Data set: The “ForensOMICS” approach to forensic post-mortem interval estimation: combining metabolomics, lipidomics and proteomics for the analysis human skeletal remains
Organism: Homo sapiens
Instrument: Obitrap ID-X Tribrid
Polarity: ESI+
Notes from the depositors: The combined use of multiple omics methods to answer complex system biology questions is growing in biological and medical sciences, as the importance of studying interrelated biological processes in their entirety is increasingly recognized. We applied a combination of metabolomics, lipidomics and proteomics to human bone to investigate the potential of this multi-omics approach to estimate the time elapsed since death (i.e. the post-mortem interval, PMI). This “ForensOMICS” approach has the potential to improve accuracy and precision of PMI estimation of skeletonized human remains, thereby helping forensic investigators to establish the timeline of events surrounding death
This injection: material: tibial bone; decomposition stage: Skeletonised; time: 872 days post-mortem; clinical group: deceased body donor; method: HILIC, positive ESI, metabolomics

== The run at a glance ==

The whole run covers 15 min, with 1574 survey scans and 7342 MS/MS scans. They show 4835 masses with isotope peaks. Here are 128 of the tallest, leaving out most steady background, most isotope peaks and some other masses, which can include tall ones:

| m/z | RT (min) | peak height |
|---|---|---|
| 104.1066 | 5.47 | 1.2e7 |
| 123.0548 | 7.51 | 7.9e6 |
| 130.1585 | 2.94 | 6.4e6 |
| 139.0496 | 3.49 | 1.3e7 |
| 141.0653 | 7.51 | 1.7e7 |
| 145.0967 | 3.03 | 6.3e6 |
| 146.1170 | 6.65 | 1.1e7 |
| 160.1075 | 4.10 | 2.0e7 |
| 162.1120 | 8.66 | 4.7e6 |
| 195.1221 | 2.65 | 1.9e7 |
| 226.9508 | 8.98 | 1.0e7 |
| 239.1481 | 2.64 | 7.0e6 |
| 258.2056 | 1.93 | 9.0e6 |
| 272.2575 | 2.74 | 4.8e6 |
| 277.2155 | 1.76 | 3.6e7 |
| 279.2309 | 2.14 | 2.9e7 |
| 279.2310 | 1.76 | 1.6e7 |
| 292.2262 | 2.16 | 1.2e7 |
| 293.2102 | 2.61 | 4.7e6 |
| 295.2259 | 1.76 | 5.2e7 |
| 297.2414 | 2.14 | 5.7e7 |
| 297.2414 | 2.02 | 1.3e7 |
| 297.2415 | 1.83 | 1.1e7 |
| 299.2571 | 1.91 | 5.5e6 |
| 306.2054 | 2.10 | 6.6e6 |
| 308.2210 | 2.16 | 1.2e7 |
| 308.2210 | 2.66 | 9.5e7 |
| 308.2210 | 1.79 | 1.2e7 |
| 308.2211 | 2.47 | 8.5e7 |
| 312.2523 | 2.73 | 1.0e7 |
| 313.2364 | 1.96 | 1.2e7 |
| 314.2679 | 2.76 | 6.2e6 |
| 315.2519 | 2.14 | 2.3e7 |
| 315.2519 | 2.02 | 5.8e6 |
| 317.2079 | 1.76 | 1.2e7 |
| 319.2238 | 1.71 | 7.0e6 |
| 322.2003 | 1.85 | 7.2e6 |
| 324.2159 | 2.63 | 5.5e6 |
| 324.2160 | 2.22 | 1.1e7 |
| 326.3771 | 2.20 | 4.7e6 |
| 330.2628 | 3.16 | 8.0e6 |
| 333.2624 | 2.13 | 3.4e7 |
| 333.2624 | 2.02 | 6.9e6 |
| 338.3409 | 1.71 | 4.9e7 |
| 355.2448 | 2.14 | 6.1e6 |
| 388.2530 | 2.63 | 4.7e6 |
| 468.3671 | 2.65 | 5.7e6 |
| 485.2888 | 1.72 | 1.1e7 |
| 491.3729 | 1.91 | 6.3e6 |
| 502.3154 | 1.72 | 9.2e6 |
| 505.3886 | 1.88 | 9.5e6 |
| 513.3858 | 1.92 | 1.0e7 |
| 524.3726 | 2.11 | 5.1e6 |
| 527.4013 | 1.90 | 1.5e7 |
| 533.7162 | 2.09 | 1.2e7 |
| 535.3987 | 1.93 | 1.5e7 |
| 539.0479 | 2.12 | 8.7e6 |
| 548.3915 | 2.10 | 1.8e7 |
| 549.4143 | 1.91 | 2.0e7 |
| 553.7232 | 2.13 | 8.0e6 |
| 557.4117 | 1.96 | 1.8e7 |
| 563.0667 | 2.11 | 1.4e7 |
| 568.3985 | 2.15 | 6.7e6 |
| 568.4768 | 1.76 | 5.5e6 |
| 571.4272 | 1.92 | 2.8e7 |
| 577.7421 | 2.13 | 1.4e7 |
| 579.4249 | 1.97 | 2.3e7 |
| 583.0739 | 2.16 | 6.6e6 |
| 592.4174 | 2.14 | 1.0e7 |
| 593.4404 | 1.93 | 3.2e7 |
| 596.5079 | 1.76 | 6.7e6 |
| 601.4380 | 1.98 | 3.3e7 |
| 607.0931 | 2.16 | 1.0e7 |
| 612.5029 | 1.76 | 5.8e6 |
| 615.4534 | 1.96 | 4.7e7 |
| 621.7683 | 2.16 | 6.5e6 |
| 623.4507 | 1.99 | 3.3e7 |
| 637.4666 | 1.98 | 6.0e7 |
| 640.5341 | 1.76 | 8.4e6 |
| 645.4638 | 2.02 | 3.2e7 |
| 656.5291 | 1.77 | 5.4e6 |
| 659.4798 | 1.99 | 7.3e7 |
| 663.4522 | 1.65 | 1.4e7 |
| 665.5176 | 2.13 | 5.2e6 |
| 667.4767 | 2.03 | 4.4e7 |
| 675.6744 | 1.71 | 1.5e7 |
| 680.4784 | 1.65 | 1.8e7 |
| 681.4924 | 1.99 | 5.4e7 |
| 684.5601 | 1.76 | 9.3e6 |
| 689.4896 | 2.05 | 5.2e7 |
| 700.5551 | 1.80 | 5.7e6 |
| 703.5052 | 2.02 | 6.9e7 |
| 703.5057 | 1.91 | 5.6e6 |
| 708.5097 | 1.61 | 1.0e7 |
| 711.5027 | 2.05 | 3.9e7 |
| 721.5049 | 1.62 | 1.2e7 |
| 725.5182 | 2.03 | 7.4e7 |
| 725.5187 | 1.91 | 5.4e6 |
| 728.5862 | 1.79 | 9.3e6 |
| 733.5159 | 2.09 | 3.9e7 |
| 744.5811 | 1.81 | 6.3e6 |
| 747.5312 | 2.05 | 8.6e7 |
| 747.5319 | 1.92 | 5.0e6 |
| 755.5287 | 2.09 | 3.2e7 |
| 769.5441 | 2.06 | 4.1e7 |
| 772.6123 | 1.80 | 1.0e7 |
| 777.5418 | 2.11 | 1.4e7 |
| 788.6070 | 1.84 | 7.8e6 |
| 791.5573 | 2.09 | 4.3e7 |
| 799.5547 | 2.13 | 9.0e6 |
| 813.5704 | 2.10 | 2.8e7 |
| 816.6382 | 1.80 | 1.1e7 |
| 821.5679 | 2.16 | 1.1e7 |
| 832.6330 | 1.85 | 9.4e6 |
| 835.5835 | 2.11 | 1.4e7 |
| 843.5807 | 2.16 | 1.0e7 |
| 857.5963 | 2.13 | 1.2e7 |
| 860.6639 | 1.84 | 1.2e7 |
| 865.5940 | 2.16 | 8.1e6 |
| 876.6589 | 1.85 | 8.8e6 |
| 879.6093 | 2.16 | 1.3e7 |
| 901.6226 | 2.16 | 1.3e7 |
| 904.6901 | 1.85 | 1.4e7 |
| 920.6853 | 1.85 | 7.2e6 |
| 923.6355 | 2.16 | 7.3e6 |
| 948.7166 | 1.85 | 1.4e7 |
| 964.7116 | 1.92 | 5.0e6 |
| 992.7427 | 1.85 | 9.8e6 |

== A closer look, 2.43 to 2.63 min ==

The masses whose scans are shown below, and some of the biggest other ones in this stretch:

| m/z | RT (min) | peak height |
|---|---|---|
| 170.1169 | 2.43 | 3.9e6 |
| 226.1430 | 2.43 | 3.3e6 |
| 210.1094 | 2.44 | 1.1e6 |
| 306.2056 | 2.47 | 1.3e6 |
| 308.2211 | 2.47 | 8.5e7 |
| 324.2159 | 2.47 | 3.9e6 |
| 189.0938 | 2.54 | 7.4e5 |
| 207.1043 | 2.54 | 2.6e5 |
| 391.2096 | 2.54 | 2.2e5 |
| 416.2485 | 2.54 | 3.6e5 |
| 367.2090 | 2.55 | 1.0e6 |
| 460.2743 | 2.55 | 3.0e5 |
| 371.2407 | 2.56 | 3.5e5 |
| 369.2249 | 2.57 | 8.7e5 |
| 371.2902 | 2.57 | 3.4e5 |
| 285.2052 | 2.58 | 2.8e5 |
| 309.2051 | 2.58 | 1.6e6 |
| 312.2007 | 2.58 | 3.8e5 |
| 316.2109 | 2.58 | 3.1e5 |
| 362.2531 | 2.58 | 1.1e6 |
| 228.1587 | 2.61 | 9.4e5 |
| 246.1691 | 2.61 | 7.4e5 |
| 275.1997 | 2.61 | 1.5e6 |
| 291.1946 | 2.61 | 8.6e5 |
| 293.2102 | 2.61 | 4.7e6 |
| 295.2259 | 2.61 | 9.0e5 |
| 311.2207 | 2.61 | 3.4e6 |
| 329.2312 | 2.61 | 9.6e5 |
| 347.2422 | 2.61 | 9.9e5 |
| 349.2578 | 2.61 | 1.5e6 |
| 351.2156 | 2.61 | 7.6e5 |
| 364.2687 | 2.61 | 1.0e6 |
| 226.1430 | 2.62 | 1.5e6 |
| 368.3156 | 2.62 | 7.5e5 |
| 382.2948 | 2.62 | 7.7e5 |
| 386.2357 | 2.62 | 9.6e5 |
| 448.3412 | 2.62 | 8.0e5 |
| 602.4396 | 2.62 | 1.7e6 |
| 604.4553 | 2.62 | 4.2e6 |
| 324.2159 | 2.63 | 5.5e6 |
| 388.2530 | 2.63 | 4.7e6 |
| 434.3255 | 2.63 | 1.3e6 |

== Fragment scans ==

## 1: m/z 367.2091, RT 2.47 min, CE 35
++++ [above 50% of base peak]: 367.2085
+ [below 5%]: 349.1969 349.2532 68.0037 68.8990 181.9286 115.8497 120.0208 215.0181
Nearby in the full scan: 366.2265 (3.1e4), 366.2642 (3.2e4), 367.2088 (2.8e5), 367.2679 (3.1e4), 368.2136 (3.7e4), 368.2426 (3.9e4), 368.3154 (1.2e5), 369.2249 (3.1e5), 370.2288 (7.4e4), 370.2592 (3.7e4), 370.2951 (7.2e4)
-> Tentative composition C18H32NaO6+. A better scan would help confirm this.

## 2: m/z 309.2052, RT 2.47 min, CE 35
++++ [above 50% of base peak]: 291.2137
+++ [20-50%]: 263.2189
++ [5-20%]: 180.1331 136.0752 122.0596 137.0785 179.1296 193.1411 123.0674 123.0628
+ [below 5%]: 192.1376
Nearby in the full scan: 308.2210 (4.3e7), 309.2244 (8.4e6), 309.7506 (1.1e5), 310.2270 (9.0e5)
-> Composition C18H29O4+; not identified further. A better scan would help confirm this. The spectrum may be mixed.

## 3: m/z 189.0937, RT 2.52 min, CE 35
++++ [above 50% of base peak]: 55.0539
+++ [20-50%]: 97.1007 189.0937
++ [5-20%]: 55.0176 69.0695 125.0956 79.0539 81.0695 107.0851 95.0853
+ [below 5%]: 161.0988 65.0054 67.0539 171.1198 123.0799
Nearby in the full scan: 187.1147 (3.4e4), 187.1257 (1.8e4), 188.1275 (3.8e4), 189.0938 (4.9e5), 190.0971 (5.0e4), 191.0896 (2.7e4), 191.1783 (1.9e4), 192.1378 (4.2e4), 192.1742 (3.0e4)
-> Composition C9H17O2S+; not identified further. Estimated probability 0.94.
Annotated peaks:
- 55.0176: C3H3O+
- 55.0539: C4H7+
- 65.0054: CH5OS+
- 69.0695: C5H9+
- 79.0539: C6H7+
- 81.0695: C6H9+
- 95.0853: C7H11+
- 97.1007: C7H13+
- 107.0851: C8H11+
- 125.0956: C8H13O+
- 161.0988: C8H17OS+
- 189.0937: C9H17O2S+ precursor

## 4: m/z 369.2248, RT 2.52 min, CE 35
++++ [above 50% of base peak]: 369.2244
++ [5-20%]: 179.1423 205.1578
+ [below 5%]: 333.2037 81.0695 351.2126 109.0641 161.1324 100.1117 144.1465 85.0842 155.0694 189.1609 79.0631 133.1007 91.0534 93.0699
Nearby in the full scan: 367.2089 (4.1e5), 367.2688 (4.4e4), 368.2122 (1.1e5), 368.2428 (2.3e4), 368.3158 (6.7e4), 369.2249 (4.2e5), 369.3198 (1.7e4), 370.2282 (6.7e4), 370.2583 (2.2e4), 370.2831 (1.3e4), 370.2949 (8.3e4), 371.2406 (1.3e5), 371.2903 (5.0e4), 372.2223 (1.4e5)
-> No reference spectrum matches. Formula: undetermined. Losses from the precursor: H2O to 351.2126, 2 H2O to 333.2037, C6H12O6 to 189.1609.

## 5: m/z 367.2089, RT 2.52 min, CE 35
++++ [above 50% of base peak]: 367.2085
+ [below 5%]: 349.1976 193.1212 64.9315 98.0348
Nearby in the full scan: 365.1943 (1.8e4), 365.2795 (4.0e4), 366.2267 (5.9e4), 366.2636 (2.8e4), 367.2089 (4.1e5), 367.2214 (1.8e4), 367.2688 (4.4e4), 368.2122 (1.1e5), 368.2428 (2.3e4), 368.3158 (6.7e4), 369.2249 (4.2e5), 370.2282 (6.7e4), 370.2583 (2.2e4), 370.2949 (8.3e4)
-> C18H32NaO6+; most likely C18H32O6 as [M+Na]+. No structure assigned. This ion alone may not settle the call. Estimated probability 0.83.
Annotated peaks:
- 193.1212: C12H17O2+
- 349.1976: C18H30NaO5+
- 367.2085: C18H32NaO6+ precursor

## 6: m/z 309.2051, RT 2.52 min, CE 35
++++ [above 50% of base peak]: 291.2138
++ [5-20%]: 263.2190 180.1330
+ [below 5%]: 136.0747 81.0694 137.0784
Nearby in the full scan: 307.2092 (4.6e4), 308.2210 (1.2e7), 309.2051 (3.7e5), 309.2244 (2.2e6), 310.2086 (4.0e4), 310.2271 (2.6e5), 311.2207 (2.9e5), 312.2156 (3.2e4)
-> Composition C18H29O4+; not identified further. This ion alone may not settle the call. The spectrum may be mixed.

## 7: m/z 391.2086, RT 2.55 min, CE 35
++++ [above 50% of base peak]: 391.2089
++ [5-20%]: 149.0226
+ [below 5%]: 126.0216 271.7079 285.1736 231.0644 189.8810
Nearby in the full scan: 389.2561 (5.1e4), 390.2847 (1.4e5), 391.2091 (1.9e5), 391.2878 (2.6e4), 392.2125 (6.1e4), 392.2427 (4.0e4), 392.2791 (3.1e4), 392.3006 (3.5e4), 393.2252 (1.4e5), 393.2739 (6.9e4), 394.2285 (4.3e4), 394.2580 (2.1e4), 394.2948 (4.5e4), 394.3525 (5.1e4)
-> Tentative composition C20H32NaO6+. This ion alone may not settle the call.

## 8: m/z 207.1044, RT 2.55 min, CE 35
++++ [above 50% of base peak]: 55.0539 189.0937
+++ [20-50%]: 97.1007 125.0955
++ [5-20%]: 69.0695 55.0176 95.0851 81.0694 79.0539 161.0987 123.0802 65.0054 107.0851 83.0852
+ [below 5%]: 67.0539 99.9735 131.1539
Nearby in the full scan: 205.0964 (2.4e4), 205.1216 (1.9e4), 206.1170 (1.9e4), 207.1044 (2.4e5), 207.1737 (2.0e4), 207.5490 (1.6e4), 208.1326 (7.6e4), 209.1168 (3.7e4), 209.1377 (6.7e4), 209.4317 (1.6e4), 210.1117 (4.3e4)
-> C9H19O3S+; most likely C9H18O3S as [M+H]+. No structure assigned. Estimated probability 0.99.
Chance of each structure for C9H18O3S [M+H]+:
- C[S+]([O-])CCCCCCCC(=O)O (in silico) 19%
- other 81%
Annotated peaks:
- 55.0176: C3H3O+
- 55.0539: C4H7+
- 65.0054: CH5OS+
- 67.0539: C5H7+
- 69.0695: C5H9+
- 79.0539: C6H7+
- 81.0694: C6H9+
- 83.0852: C6H11+
- 95.0851: C7H11+
- 97.1007: C7H13+
- 107.0851: C8H11+
- 123.0802: C8H11O+
- 125.0955: C8H13O+
- 161.0987: C8H17OS+
- 189.0937: C9H17O2S+

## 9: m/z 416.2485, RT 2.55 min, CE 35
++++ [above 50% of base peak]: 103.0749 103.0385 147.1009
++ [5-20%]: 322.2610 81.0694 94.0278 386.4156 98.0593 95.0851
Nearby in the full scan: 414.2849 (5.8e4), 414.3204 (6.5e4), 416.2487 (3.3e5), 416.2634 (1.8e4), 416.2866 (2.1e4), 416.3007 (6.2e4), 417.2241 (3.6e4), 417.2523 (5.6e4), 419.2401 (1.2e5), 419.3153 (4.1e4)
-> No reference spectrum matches. Formula candidates: C17H38NO10+, score 0.42.

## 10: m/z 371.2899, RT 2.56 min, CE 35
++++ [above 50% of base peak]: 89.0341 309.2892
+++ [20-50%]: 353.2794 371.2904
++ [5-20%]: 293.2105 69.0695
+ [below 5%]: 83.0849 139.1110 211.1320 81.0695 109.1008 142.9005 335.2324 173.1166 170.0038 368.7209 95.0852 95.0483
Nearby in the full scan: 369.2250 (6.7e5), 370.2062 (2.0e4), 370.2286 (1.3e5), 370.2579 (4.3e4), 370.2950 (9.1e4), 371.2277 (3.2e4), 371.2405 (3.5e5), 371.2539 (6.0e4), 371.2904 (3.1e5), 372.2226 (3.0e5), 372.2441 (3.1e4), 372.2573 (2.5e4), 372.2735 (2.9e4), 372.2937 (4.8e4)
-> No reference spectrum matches. Formula: undetermined. Losses from the precursor: H2O to 353.2794. The spectrum may be mixed.

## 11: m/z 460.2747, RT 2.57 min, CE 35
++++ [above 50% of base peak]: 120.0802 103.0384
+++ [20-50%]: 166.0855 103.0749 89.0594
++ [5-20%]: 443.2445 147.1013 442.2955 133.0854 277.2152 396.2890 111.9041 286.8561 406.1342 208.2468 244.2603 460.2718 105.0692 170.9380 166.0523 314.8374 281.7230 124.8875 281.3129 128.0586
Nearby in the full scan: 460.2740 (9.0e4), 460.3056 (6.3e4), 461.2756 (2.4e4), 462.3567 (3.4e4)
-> Composition C19H42NO11+; not identified further. Estimated probability 0.95. Likely class: Carboxylic acids and derivatives. A better scan would help confirm this.
Annotated peaks:
- 89.0594: C4H9O2+
- 103.0384: C4H7O3+
- 103.0749: C5H11O2+
- 105.0692: C8H9+
- 133.0854: C6H13O3+
- 147.1013: C7H15O3+
- 166.0855: C9H12NO2+
- 277.2152: C18H29O2+
- 460.2718: C19H42NO11+ precursor

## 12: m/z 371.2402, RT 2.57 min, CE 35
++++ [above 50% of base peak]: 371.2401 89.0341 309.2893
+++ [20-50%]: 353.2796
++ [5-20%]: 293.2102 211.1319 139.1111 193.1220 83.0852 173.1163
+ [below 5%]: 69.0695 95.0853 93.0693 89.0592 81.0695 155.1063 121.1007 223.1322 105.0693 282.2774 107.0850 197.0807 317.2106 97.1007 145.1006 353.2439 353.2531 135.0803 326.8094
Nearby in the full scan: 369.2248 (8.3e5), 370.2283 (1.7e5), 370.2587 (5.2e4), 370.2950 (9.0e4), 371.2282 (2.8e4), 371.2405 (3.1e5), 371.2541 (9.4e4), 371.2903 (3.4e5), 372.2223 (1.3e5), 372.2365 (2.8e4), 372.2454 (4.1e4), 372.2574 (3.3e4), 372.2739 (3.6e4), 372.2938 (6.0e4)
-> Tentative composition C18H36NaO6+. This ion alone may not settle the call. Much of the strong signal is not assigned to this ion. The spectrum may be mixed.

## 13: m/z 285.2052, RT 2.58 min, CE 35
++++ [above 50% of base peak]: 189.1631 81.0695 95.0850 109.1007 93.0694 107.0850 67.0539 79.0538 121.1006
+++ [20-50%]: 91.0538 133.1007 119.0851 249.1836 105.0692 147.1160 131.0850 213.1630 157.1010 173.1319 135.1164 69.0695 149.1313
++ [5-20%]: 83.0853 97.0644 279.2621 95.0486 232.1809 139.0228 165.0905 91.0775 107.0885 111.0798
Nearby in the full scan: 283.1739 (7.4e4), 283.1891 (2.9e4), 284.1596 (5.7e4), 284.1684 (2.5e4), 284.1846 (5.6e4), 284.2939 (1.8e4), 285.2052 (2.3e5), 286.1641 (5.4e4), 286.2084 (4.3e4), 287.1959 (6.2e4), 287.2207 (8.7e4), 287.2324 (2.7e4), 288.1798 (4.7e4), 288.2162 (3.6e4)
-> Composition C16H29O4+; not identified further. Estimated probability 0.99.
Annotated peaks:
- 67.0539: C5H7+
- 69.0695: C5H9+
- 79.0538: C6H7+
- 81.0695: C6H9+
- 83.0853: C6H11+
- 91.0538: C7H7+
- 93.0694: C7H9+
- 95.0486: C6H7O+
- 95.0850: C7H11+
- 97.0644: C6H9O+
- 105.0692: C8H9+
- 107.0850: C8H11+
- 109.1007: C8H13+
- 111.0798: C7H11O+
- 119.0851: C9H11+
- 121.1006: C9H13+
- 131.0850: C10H11+
- 133.1007: C10H13+
- 135.1164: C10H15+
- 147.1160: C11H15+
- 149.1313: C11H17+
- 173.1319: C13H17+
- 189.1631: C14H21+
- 213.1630: C16H21+
- 232.1809: C16H24O+•
- 249.1836: C16H25O2+

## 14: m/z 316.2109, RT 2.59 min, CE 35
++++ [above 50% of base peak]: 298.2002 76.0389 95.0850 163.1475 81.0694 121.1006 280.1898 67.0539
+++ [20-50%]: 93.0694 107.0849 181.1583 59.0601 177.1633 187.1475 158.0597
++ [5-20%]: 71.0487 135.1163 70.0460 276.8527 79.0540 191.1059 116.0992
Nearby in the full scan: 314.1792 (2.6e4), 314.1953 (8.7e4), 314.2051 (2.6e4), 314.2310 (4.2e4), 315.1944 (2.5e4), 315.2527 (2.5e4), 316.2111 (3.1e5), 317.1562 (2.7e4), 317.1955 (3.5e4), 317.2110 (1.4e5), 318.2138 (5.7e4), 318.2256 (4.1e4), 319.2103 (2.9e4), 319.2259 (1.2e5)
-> C16H30NO5+; most likely C16H29NO5 as [M+H]+. No structure assigned. Estimated probability 0.85.
Annotated peaks:
- 67.0539: C5H7+
- 71.0487: C4H7O+
- 76.0389: C2H6NO2+
- 79.0540: C6H7+
- 81.0694: C6H9+
- 93.0694: C7H9+
- 95.0850: C7H11+
- 107.0849: C8H11+
- 121.1006: C9H13+
- 135.1163: C10H15+
- 158.0597: C10H8NO+
- 163.1475: C12H19+
- 177.1633: C13H21+
- 181.1583: C12H21O+
- 187.1475: C14H19+
- 280.1898: C16H26NO3+
- 298.2002: C16H28NO4+

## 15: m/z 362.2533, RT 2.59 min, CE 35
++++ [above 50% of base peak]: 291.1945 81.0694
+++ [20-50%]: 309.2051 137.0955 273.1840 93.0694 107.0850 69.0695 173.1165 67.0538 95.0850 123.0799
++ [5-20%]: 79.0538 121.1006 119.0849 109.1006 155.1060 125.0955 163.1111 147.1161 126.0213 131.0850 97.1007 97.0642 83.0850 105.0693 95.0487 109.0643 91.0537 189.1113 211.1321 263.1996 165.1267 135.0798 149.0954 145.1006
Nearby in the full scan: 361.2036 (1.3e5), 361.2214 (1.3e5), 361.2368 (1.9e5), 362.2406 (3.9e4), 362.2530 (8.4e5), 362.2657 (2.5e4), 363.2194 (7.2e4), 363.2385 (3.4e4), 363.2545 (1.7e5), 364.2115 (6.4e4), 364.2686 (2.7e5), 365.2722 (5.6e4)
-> Comes out with scan 5, and together they fit one molecule, C18H32O6, as [M+Na]+ there and [M+NH4]+ here. That would make the ion C18H36NO6+.
Chance of each structure for C18H32O6 [M+NH4]+:
- delta14-10-PhytoF, CCC(O)C=CC1OC(C(O)CCCCCCCC(=O)O)CC1O 13%
- delta14-9-PhytoF, CCC(O)C=CC(O)C1CC(O)C(CCCCCCCC(=O)O)O1 9%
- delta10-13-PhytoF, CCC1OC(C(O)C=CC(O)CCCCCCCC(=O)O)CC1O 4%
- FA 18:2+4O, CCC(O)C1CC(O)C(C=CC(O)CCCCCCCC(=O)O)O1 4%
- other 70%
Annotated peaks:
- 67.0538: C5H7+
- 69.0695: C5H9+
- 79.0538: C6H7+
- 81.0694: C6H9+
- 83.0850: C6H11+
- 91.0537: C7H7+
- 93.0694: C7H9+
- 95.0487: C6H7O+
- 95.0850: C7H11+
- 97.0642: C6H9O+
- 97.1007: C7H13+
- 105.0693: C8H9+
- 107.0850: C8H11+
- 109.0643: C7H9O+
- 109.1006: C8H13+
- 119.0849: C9H11+
- 121.1006: C9H13+
- 123.0799: C8H11O+
- 125.0955: C8H13O+
- 131.0850: C10H11+
- 135.0798: C9H11O+
- 137.0955: C9H13O+
- 145.1006: C11H13+
- 147.1161: C11H15+
- 149.0954: C10H13O+
- 155.1060: C9H15O2+
- 163.1111: C11H15O+
- 165.1267: C11H17O+
- 173.1165: C9H17O3+
- 189.1113: C9H17O4+
- 263.1996: C17H27O2+
- 273.1840: C18H25O2+
- 291.1945: C18H27O3+
- 309.2051: C18H29O4+

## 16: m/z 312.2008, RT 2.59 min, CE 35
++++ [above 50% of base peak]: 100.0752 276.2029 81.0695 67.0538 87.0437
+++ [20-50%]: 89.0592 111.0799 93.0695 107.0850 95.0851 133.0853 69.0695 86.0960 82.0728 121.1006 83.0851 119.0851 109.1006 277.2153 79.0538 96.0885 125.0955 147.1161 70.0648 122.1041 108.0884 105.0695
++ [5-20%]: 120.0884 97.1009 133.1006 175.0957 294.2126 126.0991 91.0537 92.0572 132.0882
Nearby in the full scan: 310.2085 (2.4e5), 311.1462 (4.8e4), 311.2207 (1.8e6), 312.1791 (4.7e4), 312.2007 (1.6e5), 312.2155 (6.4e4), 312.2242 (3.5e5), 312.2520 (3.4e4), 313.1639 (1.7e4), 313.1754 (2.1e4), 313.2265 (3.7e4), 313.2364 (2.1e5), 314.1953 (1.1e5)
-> Composition C13H30NO7+; not identified further. A better scan would help confirm this. Estimated probability 0.97. The spectrum may be mixed.
Annotated peaks:
- 67.0538: C5H7+
- 69.0695: C5H9+
- 79.0538: C6H7+
- 81.0695: C6H9+
- 83.0851: C6H11+
- 87.0437: C4H7O2+
- 89.0592: C4H9O2+
- 91.0537: C7H7+
- 93.0695: C7H9+
- 95.0851: C7H11+
- 97.1009: C7H13+
- 105.0695: C8H9+
- 107.0850: C8H11+
- 109.1006: C8H13+
- 111.0799: C7H11O+
- 119.0851: C9H11+
- 121.1006: C9H13+
- 125.0955: C8H13O+
- 133.0853: C6H13O3+
- 133.1006: C10H13+
- 147.1161: C11H15+

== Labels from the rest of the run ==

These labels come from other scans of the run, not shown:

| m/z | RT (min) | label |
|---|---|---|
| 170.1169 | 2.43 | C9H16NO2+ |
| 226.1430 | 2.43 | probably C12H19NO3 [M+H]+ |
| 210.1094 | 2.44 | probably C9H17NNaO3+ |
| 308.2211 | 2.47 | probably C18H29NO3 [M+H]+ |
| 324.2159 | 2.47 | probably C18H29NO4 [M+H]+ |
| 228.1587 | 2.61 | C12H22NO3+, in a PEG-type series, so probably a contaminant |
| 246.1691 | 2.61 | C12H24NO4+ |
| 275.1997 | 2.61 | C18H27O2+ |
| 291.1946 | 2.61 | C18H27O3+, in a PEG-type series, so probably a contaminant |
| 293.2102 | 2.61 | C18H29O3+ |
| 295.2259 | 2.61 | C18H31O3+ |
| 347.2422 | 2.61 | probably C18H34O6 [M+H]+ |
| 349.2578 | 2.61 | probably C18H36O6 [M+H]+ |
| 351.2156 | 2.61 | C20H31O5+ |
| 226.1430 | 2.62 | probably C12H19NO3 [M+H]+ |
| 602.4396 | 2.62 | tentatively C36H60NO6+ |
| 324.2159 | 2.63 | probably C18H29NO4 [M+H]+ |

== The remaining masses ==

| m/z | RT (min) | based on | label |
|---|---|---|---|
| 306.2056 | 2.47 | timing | probably [M+H-H2O]+ of the molecule that gives 324.2159 (C18H29NO4) |
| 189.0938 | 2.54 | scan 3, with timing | probably [M+H-H2O]+ of the molecule that gives 207.1043 (C9H18O3S) |
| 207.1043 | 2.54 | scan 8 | probably C9H18O3S [M+H]+ |
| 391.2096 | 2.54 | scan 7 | tentatively C20H32NaO6+ |
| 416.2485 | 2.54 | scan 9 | unassigned |
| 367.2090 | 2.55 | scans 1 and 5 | probably C18H32O6 [M+Na]+ |
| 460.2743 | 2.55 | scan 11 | probably C19H42NO11+ |
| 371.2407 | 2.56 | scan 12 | tentatively C18H36NaO6+ (the spectrum may be mixed), in a PEG-type series, so probably a contaminant |
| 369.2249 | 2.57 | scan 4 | unassigned |
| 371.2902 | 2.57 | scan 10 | unassigned |
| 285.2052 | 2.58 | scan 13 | C16H29O4+ |
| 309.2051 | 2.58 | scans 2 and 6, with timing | probably [M+H-2H2O]+ of the molecule that gives 362.2531 (C18H32O6) |
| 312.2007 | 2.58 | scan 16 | probably C13H30NO7+ (the spectrum may be mixed) |
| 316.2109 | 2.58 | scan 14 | probably C16H29NO5 [M+H]+, in a PEG-type series, so probably a contaminant |
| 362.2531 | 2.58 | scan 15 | probably C18H32O6 [M+NH4]+ |
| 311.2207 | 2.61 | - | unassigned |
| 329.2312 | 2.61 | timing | probably [M+H-H2O]+ of the molecule that gives 347.2422 (C18H34O6) |
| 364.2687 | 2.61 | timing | probably [M+NH4]+ of the molecule that gives 347.2422 (C18H34O6) |
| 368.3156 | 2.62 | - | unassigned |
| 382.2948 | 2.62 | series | likely an ethoxylated polymer, one of a series with steps of C2H4O |
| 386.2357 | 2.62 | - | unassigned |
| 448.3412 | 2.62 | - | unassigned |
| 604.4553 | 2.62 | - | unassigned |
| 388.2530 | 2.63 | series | likely an ethoxylated polymer, one of a series with steps of C2H4O |
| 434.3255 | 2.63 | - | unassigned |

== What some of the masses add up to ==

- At 2.47 min, 2 masses probably come from one molecule, C18H29NO4: 324.2159 [M+H]+ and 306.2056 [M+H-H2O]+.
- At 2.54 min, 2 masses probably come from one molecule, C9H18O3S: 207.1043 [M+H]+ and 189.0938 [M+H-H2O]+.
- At 2.58 min, 2 masses probably come from one molecule, C18H32O6: 362.2531 [M+NH4]+ and 309.2051 [M+H-2H2O]+.
- At 2.61 min, 3 masses probably come from one molecule, C18H34O6: 347.2422 [M+H]+, 364.2687 [M+NH4]+ and 329.2312 [M+H-H2O]+.